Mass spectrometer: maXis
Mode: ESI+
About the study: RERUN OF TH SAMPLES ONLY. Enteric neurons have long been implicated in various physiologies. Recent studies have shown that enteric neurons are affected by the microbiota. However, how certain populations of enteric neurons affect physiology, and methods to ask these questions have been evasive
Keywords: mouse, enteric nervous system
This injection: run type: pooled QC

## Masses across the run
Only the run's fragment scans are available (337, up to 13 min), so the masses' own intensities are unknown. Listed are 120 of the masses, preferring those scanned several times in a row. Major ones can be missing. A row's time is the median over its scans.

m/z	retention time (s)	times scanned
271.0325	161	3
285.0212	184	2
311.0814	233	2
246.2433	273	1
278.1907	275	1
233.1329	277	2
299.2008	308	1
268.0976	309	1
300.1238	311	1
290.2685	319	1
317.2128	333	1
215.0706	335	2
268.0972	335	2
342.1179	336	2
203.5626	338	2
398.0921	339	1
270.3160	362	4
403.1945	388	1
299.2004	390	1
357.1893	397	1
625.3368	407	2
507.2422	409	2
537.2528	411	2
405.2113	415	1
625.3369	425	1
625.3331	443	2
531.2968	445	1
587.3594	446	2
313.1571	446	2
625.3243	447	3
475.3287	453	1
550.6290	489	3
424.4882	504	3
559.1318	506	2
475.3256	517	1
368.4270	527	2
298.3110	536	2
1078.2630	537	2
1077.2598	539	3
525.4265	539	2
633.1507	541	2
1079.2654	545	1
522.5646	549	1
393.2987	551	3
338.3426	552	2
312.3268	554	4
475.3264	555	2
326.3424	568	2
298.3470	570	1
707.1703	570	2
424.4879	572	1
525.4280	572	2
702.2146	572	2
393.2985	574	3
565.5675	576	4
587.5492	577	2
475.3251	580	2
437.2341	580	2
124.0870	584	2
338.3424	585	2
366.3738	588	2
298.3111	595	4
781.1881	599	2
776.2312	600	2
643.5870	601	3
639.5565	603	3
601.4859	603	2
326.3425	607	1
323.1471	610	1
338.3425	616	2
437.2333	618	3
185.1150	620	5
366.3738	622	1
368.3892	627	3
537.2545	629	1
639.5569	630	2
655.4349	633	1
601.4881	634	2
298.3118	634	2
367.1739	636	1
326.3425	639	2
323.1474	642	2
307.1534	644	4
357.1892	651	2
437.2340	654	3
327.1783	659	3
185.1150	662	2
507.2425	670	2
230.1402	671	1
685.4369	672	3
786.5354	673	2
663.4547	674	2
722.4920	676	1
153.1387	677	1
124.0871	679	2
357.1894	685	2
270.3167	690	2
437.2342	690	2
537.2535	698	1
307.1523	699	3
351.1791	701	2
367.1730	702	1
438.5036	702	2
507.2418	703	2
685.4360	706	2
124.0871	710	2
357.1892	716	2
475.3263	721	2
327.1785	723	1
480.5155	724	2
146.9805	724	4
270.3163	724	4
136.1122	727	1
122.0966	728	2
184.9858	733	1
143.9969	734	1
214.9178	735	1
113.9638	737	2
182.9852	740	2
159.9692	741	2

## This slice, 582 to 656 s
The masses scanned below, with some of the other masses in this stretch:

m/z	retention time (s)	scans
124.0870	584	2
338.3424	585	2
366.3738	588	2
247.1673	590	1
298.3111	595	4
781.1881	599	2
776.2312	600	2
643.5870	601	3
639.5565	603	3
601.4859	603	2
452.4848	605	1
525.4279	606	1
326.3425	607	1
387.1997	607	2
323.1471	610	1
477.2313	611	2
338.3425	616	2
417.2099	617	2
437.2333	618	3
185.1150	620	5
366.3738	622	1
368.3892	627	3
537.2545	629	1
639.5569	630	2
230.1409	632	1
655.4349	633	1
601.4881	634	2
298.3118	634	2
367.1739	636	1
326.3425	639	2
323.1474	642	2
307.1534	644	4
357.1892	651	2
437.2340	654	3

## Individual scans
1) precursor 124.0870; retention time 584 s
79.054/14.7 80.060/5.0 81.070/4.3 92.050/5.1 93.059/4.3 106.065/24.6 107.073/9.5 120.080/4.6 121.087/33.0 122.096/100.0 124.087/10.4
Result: Ion formula probably C6H10N3+. The call may need more than this one scan. Much of the strong signal is not assigned to this ion.

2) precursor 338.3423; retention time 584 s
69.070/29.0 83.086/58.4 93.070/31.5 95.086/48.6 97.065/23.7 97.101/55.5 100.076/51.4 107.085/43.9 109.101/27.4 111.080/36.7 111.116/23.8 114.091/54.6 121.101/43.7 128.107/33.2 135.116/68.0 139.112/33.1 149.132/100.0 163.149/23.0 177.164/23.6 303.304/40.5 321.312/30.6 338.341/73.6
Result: Ion C22H44NO+, likely [M+H]+ of C22H43NO; structure open. Likely class: Fatty Acyls.
Annotated peaks: 69.070 C5H9+; 83.086 C6H11+; 93.070 C7H9+; 95.086 C7H11+; 97.065 C6H9O+; 97.101 C7H13+; 100.076 C5H10NO+; 107.085 C8H11+; 109.101 C8H13+; 111.080 C7H11O+; 114.091 C6H12NO+; 121.101 C9H13+; 128.107 C7H14NO+; 135.116 C10H15+; 139.112 C9H15O+; 149.132 C11H17+; 177.164 C13H21+; 303.304 C22H39+ (loss of H2O + NH3); 338.341 C22H44NO+ (precursor)

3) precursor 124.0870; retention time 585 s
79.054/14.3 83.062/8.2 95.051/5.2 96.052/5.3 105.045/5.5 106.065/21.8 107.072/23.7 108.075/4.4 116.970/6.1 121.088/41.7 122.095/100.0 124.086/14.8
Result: Ion formula probably C6H10N3+. The call may need more than this one scan. Much of the strong signal is not assigned to this ion.

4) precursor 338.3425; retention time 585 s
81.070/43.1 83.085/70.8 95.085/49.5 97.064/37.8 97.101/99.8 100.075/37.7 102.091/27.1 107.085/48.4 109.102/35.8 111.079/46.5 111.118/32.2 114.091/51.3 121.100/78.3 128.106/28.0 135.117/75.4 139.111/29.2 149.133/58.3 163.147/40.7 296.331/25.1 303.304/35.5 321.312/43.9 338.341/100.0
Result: Ion C22H44NO+, likely [M+H]+ of C22H43NO; structure open. Likely class: Fatty Acyls.
Annotated peaks: 81.070 C6H9+; 83.085 C6H11+; 95.085 C7H11+; 97.064 C6H9O+; 97.101 C7H13+; 100.075 C5H10NO+; 102.091 C5H12NO+; 107.085 C8H11+; 109.102 C8H13+; 111.118 C8H15+; 114.091 C6H12NO+; 135.117 C10H15+; 149.133 C11H17+; 296.331 C20H42N+ (loss of C2H2O); 303.304 C22H39+ (loss of H2O + NH3); 338.341 C22H44NO+ (precursor)

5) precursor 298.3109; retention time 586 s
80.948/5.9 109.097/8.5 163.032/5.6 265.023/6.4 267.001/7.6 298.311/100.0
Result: Ion formula probably C19H40NO+.

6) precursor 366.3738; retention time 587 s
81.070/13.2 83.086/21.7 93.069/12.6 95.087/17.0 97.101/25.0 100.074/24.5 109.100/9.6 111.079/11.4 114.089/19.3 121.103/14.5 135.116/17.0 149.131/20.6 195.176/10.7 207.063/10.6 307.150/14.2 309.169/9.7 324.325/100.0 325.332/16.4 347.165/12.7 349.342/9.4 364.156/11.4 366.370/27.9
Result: Composition C24H48NO+; not identified further.

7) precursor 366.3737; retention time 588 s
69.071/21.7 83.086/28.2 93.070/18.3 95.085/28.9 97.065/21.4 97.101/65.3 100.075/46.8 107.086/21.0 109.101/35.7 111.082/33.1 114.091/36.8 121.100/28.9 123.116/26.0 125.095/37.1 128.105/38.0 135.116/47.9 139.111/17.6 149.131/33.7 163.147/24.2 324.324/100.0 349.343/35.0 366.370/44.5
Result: Ion formula probably C24H48NO+.

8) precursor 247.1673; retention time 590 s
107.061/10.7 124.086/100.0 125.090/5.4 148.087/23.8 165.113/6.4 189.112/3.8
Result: Ion formula probably C12H19N6+.
Annotated peaks: 107.061 C6H7N2+; 124.086 C6H10N3+; 148.087 C8H10N3+ (loss of C4H9N3); 165.113 C8H13N4+ (loss of C4H6N2)

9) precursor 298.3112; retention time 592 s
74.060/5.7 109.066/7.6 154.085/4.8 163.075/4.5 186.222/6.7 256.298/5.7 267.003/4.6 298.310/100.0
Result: Ion formula probably C19H40NO+.

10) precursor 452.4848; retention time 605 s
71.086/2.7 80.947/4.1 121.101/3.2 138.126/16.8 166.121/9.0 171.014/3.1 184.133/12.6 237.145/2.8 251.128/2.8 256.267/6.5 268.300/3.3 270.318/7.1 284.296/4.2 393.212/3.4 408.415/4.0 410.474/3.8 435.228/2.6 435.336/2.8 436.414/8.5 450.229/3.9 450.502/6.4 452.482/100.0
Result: Neutral losses: C2H2O to 410.474. Low-mass fragments fit 121.101 C9H13+, 71.086 C5H11+.

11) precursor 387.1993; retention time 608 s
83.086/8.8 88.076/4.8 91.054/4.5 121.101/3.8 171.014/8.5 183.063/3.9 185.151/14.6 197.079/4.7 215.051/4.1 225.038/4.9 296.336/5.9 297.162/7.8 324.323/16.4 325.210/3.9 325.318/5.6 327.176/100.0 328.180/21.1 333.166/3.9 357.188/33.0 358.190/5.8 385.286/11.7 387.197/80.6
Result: Neutral losses: CH2O to 357.188. Low-mass fragments fit 83.086 C6H11+.

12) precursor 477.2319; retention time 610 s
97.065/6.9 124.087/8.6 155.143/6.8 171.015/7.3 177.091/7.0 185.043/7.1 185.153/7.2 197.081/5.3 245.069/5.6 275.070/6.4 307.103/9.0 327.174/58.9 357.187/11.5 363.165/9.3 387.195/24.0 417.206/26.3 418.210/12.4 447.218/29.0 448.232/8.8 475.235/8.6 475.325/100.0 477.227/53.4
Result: Low-mass fragments fit 155.143 C10H19O+, 124.087 C6H10N3+, 97.065 C6H9O+.

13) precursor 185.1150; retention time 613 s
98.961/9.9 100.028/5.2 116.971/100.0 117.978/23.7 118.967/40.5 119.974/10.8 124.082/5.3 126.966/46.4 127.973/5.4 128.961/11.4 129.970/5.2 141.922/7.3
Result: Reads as inorganic or metal-containing ion.

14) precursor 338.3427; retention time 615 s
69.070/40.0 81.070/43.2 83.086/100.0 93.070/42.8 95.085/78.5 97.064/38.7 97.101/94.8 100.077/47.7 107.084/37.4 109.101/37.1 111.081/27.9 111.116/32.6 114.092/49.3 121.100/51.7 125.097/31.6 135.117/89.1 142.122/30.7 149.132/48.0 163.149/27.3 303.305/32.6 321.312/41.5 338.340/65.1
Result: Neutral losses: H2O + NH3 to 303.305. Low-mass fragments fit 135.117 C10H15+, 111.116 C8H15+, 111.081 C7H11O+, 109.101 C8H13+, 95.085 C7H11+, 93.070 C7H9+, 83.086 C6H11+, 81.070 C6H9+, 69.070 C5H9+.

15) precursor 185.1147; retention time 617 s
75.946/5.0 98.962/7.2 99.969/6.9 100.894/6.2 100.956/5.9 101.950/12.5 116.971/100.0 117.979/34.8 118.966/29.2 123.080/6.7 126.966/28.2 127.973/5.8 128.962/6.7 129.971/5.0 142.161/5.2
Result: Reads as inorganic or metal-containing ion.

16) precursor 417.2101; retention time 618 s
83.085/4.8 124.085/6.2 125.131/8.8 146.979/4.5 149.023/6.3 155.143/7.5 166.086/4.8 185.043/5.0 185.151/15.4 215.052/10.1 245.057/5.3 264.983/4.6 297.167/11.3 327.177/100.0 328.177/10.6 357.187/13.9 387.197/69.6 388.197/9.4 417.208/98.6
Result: Neutral losses: C2H4O2 to 357.187. Low-mass fragments fit 155.143 C10H19O+, 149.023 C8H5O3+.

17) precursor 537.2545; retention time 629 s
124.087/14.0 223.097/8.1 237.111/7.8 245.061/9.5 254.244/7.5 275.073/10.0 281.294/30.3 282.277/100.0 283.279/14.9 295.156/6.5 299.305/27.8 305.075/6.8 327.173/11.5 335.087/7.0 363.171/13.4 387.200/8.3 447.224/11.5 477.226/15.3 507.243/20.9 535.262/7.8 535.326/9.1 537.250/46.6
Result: Neutral losses: CH2O to 507.243. Low-mass fragments fit 124.087 C6H10N3+.

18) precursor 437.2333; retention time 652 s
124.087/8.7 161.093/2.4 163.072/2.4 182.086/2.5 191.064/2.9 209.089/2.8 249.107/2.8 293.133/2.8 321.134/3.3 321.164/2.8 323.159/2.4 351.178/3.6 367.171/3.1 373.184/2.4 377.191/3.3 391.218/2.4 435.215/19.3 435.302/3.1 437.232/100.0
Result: Low-mass fragments fit 161.093 C6H13N2O3+, 124.087 C6H10N3+.

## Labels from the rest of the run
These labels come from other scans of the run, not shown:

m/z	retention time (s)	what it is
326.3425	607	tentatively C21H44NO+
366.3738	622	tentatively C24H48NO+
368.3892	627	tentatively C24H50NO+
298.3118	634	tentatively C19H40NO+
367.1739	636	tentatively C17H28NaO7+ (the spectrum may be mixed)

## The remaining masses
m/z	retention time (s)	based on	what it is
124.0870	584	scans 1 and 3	tentatively C6H10N3+ (the spectrum may be mixed)
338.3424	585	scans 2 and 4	probably C22H43NO [M+H]+
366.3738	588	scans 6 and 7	probably C24H48NO+
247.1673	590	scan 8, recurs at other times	tentatively C12H19N6+ (perhaps background, or a peak's tail)
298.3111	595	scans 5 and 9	tentatively C19H40NO+
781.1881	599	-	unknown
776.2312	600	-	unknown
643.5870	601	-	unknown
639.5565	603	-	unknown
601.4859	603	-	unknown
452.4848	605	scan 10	unknown
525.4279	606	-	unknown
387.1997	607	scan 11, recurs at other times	unknown (perhaps background, or a peak's tail)
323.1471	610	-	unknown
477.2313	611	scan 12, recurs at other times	unknown (perhaps background, or a peak's tail)
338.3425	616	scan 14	unknown
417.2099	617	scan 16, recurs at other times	unknown (perhaps background, or a peak's tail)
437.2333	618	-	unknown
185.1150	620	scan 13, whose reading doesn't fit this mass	unknown
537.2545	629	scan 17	unknown
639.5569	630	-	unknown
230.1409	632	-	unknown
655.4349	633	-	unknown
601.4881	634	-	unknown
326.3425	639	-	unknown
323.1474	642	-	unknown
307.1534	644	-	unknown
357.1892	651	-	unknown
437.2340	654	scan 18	unknown